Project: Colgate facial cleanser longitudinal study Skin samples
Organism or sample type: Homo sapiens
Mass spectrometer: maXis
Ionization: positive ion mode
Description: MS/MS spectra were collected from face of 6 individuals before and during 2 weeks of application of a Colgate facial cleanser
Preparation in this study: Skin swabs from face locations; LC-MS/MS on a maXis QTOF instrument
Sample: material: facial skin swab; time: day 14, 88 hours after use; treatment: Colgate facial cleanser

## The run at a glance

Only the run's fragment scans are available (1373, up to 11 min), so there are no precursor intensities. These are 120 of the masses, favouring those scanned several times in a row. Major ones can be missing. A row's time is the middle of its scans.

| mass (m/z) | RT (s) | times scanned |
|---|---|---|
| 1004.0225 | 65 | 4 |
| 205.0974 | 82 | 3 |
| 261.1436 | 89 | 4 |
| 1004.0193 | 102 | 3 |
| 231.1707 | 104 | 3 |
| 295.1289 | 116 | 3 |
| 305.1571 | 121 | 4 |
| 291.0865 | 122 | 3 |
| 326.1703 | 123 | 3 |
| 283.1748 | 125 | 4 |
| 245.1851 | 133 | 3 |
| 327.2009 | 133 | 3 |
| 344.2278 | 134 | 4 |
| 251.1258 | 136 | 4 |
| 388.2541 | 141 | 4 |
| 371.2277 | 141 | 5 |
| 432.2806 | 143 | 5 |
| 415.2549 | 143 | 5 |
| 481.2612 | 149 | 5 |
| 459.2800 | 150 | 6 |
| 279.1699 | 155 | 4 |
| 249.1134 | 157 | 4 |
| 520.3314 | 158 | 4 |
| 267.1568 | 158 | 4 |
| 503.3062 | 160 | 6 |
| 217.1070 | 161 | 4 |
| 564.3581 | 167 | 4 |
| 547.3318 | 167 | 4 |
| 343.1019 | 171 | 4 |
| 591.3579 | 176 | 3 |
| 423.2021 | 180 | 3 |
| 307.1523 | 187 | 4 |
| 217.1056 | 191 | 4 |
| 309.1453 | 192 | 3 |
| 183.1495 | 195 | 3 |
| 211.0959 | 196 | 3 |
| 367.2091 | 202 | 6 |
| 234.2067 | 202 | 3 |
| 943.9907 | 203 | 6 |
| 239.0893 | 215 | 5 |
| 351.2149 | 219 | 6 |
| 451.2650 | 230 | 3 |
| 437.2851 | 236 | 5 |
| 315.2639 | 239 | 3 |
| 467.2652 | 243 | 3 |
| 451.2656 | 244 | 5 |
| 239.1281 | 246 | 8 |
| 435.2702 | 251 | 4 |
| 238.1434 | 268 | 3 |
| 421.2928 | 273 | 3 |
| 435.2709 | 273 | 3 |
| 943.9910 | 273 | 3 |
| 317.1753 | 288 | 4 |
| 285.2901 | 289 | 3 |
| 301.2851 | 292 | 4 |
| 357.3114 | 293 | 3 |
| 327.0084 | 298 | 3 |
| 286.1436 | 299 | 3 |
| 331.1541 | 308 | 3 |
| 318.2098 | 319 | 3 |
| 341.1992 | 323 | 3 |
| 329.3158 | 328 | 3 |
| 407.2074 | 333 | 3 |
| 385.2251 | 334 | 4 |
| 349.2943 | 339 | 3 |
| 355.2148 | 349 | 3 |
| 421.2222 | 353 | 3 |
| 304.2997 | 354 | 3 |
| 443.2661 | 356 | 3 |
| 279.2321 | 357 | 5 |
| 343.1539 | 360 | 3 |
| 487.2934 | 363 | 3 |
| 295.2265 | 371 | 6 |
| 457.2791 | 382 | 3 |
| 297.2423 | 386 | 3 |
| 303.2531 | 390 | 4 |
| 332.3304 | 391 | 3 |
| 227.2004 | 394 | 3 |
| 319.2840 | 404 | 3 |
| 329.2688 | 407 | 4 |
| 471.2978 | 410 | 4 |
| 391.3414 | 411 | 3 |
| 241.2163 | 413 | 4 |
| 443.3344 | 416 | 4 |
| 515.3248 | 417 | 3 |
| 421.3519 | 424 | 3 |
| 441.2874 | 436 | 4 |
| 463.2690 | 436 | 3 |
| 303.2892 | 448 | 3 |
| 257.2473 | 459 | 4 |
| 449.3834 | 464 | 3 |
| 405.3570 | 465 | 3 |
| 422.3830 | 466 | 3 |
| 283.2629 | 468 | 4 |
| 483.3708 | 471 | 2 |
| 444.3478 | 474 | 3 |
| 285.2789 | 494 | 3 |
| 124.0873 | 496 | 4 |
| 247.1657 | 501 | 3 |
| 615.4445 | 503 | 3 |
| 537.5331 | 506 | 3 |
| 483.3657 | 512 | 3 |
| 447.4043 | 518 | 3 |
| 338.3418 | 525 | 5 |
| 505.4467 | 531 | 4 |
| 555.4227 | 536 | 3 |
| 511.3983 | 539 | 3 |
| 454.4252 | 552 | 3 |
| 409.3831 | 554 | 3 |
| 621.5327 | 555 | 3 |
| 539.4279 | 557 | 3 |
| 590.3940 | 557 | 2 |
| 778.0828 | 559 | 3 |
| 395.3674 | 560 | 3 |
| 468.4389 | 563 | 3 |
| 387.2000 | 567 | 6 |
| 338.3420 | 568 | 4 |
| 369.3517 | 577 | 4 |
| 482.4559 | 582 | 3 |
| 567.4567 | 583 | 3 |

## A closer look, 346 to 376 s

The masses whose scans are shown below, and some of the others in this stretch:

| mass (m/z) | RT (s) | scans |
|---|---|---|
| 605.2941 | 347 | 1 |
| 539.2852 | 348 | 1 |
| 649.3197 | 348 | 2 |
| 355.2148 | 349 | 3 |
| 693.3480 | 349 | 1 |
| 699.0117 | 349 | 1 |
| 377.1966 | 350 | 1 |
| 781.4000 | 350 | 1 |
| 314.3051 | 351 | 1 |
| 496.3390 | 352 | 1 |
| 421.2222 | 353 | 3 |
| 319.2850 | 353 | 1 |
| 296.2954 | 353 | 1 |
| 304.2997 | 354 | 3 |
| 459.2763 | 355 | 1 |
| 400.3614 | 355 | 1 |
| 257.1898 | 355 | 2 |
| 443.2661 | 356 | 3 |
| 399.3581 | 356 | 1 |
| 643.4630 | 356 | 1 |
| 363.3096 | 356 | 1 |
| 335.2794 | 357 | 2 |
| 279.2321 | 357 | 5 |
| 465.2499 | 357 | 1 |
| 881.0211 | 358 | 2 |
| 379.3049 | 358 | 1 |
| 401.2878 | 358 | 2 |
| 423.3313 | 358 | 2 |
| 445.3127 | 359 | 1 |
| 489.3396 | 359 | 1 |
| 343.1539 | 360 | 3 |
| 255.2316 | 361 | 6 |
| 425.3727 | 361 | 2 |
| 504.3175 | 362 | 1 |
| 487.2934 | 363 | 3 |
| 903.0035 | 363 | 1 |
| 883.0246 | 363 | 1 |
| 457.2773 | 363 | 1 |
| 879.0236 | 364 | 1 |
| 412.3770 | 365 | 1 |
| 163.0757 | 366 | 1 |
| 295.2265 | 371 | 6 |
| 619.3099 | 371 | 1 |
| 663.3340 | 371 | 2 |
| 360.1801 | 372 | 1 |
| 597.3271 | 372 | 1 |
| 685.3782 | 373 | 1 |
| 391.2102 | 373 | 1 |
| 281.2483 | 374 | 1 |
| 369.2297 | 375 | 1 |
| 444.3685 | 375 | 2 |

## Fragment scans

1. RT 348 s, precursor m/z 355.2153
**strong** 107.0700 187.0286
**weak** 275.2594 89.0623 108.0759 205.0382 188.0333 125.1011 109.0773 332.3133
Likely formula C16H34O6S ([M+H]+, ion C16H35O6S+). Another ion of the same compound would help confirm this. Confidence 0.74.
Peaks:
107.0700 C4H11O3+
275.2594 C16H35O3+

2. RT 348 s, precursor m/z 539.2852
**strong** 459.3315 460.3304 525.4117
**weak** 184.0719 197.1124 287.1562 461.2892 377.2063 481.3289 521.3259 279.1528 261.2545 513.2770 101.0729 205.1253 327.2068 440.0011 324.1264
Likely formula C23H48O10S ([M+Na]+, ion C23H48NaO10S+). Another ion of the same compound would help confirm this. Confidence 0.83.
Peaks:
205.1253 C10H21O2S+
459.3315 C23H48NaO7+
461.2892 C22H46NaO6S+

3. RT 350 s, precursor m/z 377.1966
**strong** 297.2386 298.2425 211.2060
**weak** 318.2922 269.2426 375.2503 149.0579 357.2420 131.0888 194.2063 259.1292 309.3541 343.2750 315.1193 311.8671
Elutes with scan 1, and together they fit one molecule, C16H34O6S, as [M+H]+ there and [M+Na]+ here. The ion is then C16H34NaO6S+.
Structure candidates for C16H34O6S [M+Na]+, most likely first:
2-(2-dodecoxyethoxy)ethyl hydrogen sulfate, CCCCCCCCCCCCOCCOCCOS(=O)(=O)O 0.46
other 0.54
Peaks:
131.0888 C7H15S+
211.2060 C14H27O+
297.2386 C16H34NaO3+

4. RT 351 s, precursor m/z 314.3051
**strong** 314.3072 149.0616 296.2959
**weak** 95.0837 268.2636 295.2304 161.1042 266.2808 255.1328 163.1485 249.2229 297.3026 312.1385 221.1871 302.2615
Likely formula C19H39NO2 ([M+H]+, ion C19H40NO2+).

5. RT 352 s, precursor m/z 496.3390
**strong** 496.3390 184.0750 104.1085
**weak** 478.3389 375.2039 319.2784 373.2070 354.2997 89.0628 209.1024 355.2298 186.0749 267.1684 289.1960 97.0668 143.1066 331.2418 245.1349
Composition C24H51NO7P+; not identified further. Confidence 1.00.
Peaks:
143.1066 C8H15O2+
184.0750 C12H10NO+
186.0749 C8H12NO4+
354.2997 C21H40NO3+
496.3390 C24H51NO7P+ precursor

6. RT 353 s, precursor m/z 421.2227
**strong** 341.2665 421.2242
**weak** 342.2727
Likely formula C18H38O7S ([M+Na]+, ion C18H38NaO7S+). Confidence 0.71.
Structure candidates for C18H38O7S [M+Na]+, most likely first:
2-[2-(2-dodecoxyethoxy)ethoxy]ethyl hydrogen sulfate, CCCCCCCCCCCCOCCOCCOCCOS(=O)(=O)O 0.41
9,10,18-trihydroxyoctadecan-8-yl hydrogen sulfate, CCCCCCCC(OS(=O)(=O)O)C(O)C(O)CCCCCCCCO 0.08
CCCCCCCCCCCCC(COCCOCCO)OS(=O)(=O)O 0.04
1,10,11-trihydroxyoctadecan-9-yl hydrogen sulfate, CCCCCCCC(O)C(O)C(CCCCCCCCO)OS(=O)(=O)O 0.04
other 0.43
Peaks:
341.2665 C18H38NaO4+
421.2242 C18H38NaO7S+ precursor

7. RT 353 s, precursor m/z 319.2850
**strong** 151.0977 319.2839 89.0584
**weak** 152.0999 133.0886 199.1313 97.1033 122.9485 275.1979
Composition C18H39O4+; not identified further. A better scan would help confirm this.

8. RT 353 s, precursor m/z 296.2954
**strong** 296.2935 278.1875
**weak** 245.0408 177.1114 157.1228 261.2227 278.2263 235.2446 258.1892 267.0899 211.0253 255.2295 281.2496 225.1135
Best ion formula, uncertain: C19H38NO+. A better scan would help confirm this.

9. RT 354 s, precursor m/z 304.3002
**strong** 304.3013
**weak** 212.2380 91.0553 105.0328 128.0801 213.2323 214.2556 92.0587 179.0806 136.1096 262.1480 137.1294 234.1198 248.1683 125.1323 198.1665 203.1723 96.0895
Composition C21H38N+; not identified further. Confidence 1.00.
Peaks:
91.0553 C7H7+
125.1323 C9H17+
212.2380 C14H30N+
304.3013 C21H38N+ precursor

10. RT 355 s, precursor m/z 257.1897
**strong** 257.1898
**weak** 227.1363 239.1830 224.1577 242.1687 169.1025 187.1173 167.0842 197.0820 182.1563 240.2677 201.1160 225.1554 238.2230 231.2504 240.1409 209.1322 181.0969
Best ion formula, uncertain: C18H25O+.

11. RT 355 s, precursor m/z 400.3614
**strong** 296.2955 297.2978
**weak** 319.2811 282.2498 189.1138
Likely formula C23H46N2O3 ([M+H]+, ion C23H47N2O3+). What was isolated is the M+1 isotope of that ion. Confidence 0.74.

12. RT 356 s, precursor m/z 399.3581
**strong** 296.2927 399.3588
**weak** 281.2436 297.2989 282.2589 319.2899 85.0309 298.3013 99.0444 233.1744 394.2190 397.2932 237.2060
Likely pendecamaine, CCCCCCCCCCCCCCCC(=O)NCCC[N+](C)(C)CC(=O)[O-] or a close isomer (C23H46N2O3, [M+H]+). Confidence 0.76. Likely class: Carboxylic acids and derivatives. A better scan would help confirm this.
Peaks:
296.2927 C19H38NO+
399.3588 C23H47N2O3+ precursor

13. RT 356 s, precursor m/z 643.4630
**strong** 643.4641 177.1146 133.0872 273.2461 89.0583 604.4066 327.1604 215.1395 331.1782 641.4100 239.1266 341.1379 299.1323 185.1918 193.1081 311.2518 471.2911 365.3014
Best ion formula, uncertain: C32H67O12+. A better scan would help confirm this. Much of the strong signal is not assigned to this ion.

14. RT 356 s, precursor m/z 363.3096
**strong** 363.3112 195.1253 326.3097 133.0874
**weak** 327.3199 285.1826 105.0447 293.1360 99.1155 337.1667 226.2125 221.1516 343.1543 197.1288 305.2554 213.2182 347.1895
Composition C20H43O5+; not identified further. A better scan would help confirm this.

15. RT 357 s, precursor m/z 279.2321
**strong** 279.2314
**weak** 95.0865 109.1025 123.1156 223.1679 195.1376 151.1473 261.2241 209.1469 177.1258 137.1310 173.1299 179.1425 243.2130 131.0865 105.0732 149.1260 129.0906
Composition C18H31O2+; not identified further. Confidence 1.00.
Peaks:
95.0865 C7H11+
123.1156 C9H15+
129.0906 C7H13O2+
131.0865 C10H11+
137.1310 C10H17+
151.1473 C11H19+
177.1258 C12H17O+
179.1425 C12H19O+
195.1376 C12H19O2+
223.1679 C14H23O2+
279.2314 C18H31O2+ precursor

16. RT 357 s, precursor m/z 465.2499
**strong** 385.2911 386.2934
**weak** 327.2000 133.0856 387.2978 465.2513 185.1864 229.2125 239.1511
[M+Na]+ of C20H42O8S; a weak lead is CCCCCCCCCCCCOCCOCCOCCOCCOS(=O)(=O)O or something close to it. Confidence 0.62.
Peaks:
385.2911 C20H42NaO5+
465.2513 C20H42NaO8S+ precursor

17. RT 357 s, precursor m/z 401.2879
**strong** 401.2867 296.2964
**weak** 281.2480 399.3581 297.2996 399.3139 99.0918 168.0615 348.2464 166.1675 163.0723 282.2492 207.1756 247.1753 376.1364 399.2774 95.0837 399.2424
Composition C20H42NaO6+; not identified further. Another ion of the same compound would help confirm this.

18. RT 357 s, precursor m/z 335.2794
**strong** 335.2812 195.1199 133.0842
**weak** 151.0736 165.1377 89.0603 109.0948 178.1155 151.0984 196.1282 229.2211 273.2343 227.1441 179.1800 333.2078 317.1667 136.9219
Likely formula C18H38O5 ([M+H]+, ion C18H39O5+). Much of the strong signal is not assigned to this ion.

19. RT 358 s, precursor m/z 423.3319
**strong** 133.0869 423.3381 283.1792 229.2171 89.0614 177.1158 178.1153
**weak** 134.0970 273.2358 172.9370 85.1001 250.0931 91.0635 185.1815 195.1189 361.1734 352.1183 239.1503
Low-mass fragments fit 134.0970 C9H12N+, 85.1001 C6H13+. No formula scored well. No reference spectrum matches.

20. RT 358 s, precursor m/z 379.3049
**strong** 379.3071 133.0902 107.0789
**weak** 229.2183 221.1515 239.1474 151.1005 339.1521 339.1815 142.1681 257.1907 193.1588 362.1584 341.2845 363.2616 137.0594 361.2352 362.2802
Best ion formula, uncertain: C20H43O6+. A better scan would help confirm this.

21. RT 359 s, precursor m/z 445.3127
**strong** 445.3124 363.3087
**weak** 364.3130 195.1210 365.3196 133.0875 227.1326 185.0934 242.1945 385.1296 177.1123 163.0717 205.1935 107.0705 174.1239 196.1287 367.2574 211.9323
Likely formula C22H46O7 ([M+Na]+, ion C22H46NaO7+). Another ion of the same compound would help confirm this. Confidence 0.74.
Peaks:
107.0705 C4H11O3+
177.1123 C8H17O4+
195.1210 C8H19O5+
363.3087 C20H43O5+
445.3124 C22H46NaO7+ precursor

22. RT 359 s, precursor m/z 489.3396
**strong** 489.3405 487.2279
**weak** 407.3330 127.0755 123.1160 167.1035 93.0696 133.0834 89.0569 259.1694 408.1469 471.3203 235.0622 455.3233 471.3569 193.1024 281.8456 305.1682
Best ion formula, uncertain: C24H50NaO8+. Another ion of the same compound would help confirm this.

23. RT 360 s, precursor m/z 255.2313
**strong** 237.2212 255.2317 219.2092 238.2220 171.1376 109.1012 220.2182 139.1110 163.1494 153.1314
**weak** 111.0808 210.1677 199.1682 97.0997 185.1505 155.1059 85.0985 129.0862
Composition C16H31O2+; not identified further. Confidence 1.00.
Peaks:
97.0997 C7H13+
109.1012 C8H13+
111.0808 C7H11O+
139.1110 C9H15O+
155.1059 C9H15O2+
171.1376 C10H19O2+
199.1682 C12H23O2+
219.2092 C16H27+
237.2212 C16H29O+

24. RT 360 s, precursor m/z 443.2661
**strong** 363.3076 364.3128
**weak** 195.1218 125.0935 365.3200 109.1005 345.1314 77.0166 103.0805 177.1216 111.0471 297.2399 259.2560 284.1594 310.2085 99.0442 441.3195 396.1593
Elutes with scan 16, and the two masses fit one molecule, C20H42O8S, as [M+Na]+ there and [M+H]+ here. Likely CCCCCCCCCCCCOCCOCCOCCOCCOS(=O)(=O)O or a close isomer (C20H42O8S, [M+H]+). A better scan would help confirm this. Confidence 0.71.
Peaks:
99.0442 C5H7O2+
109.1005 C8H13+
195.1218 C8H19O5+
297.2399 C18H33O3+
363.3076 C20H43O5+

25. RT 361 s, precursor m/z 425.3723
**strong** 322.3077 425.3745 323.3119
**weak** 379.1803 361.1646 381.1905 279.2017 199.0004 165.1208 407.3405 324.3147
[M+H]+ of C25H48N2O3; a weak lead is CCCCCCCCC=CCCCCCCCC(=O)NCCC[N+](C)(C)CC(=O)[O-] or something close to it. Confidence 0.67.
Peaks:
322.3077 C21H40NO+
425.3745 C25H49N2O3+ precursor

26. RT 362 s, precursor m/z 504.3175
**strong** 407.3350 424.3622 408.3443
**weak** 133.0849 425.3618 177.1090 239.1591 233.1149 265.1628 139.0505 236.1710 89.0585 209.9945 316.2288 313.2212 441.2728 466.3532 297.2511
[M+NH4]+ of C22H46O9S; a weak lead is C12-alkyl-5-ethoxy-sulfate, CCCCCCCCCCCCOCCOCCOCCOCCOCCOS(=O)(=O)O or something close to it. Confidence 0.57.
Peaks:
89.0585 C4H9O2+
133.0849 C6H13O3+
233.1149 C14H17O3+
407.3350 C22H47O6+

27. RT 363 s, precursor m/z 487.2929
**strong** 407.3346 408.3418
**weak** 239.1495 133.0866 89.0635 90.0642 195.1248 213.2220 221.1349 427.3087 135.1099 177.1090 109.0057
Comes out with scan 26, and together they fit one molecule, C22H46O9S, as [M+NH4]+ there and [M+H]+ here. Likely C12-alkyl-5-ethoxy-sulfate, CCCCCCCCCCCCOCCOCCOCCOCCOCCOS(=O)(=O)O or a close isomer (C22H46O9S, [M+H]+). Confidence 0.73.
Peaks:
133.0866 C6H13O3+
239.1495 C10H23O6+
407.3346 C22H47O6+

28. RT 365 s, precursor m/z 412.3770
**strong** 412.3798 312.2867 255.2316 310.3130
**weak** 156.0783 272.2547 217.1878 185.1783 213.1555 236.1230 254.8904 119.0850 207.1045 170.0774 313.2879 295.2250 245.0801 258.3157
Composition C25H50NO3+; not identified further. A better scan would help confirm this.

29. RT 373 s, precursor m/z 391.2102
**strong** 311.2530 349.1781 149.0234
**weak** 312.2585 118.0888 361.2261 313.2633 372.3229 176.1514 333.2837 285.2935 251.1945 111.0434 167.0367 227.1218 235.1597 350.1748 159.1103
Likely formula C17H36O6S ([M+Na]+, ion C17H36NaO6S+). Another ion of the same compound would help confirm this. Confidence 0.79.
Peaks:
111.0434 C6H7O2+
167.0367 C5H11O4S+
311.2530 C17H36NaO3+

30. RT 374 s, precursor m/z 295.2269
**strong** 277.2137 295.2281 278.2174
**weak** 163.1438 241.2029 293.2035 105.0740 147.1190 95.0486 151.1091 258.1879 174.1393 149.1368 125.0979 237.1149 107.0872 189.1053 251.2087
Composition C18H31O3+; not identified further. Confidence 0.98.
Peaks:
95.0486 C6H7O+
277.2137 C18H29O2+
295.2281 C18H31O3+ precursor

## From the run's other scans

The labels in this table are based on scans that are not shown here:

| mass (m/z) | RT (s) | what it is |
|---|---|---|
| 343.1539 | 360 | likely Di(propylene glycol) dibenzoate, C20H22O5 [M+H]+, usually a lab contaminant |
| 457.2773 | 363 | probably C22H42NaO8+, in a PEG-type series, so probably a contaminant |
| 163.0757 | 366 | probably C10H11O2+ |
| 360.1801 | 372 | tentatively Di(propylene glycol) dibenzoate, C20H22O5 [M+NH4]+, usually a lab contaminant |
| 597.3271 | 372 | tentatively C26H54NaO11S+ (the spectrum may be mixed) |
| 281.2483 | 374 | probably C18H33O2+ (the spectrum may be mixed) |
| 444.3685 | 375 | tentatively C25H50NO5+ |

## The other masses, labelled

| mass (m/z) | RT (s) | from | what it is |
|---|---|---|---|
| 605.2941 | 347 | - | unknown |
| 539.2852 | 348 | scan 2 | probably C23H48O10S [M+Na]+ |
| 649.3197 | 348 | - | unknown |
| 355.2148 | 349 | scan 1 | probably C16H34O6S [M+H]+ |
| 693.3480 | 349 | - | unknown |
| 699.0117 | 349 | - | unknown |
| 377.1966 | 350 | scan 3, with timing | probably [M+Na]+ of the molecule that gives 355.2148 (C16H34O6S) |
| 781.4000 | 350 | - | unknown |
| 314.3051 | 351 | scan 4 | probably C19H39NO2 [M+H]+ |
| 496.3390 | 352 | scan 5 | C24H51NO7P+ |
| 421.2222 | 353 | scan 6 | probably C18H38O7S [M+Na]+ |
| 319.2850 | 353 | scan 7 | probably C18H39O4+ |
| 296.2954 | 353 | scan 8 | tentatively C19H38NO+ |
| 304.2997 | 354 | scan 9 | C21H38N+ |
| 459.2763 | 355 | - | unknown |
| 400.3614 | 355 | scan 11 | perhaps an isotope peak of C23H47N2O3+ |
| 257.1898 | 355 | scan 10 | tentatively C18H25O+ |
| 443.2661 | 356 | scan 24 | likely CCCCCCCCCCCCOCCOCCOCCOCCOS(=O)(=O)O or an isomer, C20H42O8S [M+H]+, usually a lab contaminant |
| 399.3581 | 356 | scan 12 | likely pendecamaine or an isomer, C23H46N2O3 [M+H]+, usually a lab contaminant |
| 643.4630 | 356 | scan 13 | tentatively C32H67O12+ (the spectrum may be mixed) |
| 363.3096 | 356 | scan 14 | probably C20H43O5+ |
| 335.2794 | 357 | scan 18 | probably C18H38O5 [M+H]+ (the spectrum may be mixed) |
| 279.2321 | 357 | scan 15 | C18H31O2+ |
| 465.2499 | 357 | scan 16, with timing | probably [M+Na]+ of the molecule that gives 443.2661 (likely CCCCCCCCCCCCOCCOCCOCCOCCOS(=O)(=O)O or an isomer), usually a lab contaminant |
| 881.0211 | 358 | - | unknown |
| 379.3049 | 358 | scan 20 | tentatively C20H43O6+ |
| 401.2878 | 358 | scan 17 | probably C20H42NaO6+ |
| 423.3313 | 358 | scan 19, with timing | probably [M+H]+ of the molecule that gives 445.3127 (C22H46O7) |
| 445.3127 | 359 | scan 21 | probably C22H46O7 [M+Na]+ |
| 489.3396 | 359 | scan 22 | tentatively C24H50NaO8+ |
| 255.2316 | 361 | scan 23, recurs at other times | C16H31O2+ (perhaps background, or a peak's tail) |
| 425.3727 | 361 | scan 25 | tentatively CCCCCCCCC=CCCCCCCCC(=O)NCCC[N+](C)(C)CC(=O)[O-] or an isomer, C25H48N2O3 [M+H]+, usually a lab contaminant |
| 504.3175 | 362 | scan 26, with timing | probably [M+NH4]+ of the molecule that gives 487.2934 (likely C12-alkyl-5-ethoxy-sulfate or an isomer), usually a lab contaminant |
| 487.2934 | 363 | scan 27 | likely C12-alkyl-5-ethoxy-sulfate or an isomer, C22H46O9S [M+H]+, usually a lab contaminant |
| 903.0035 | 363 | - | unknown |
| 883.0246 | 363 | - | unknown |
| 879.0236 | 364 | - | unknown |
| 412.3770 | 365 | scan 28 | probably C25H50NO3+ |
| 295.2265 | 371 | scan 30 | C18H31O3+ |
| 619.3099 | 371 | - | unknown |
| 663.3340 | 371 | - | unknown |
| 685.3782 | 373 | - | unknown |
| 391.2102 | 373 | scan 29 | probably C17H36O6S [M+Na]+ |
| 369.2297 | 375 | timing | probably [M+H]+ of the molecule that gives 391.2102 (C17H36O6S) |

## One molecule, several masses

- At 349 s, 2 masses probably come from one molecule, C16H34O6S: 355.2148 [M+H]+ and 377.1966 [M+Na]+.
- At 356 s, 2 masses probably come from one molecule, likely CCCCCCCCCCCCOCCOCCOCCOCCOS(=O)(=O)O or an isomer (C20H42O8S), usually a lab contaminant: 443.2661 [M+H]+ and 465.2499 [M+Na]+.
- At 359 s, 2 masses probably come from one molecule, C22H46O7: 445.3127 [M+Na]+ and 423.3313 [M+H]+.
- At 363 s, 2 masses probably come from one molecule, likely C12-alkyl-5-ethoxy-sulfate or an isomer (C22H46O9S), usually a lab contaminant: 487.2934 [M+H]+ and 504.3175 [M+NH4]+.
- At 373 s, 2 masses probably come from one molecule, C17H36O6S: 391.2102 [M+Na]+ and 369.2297 [M+H]+.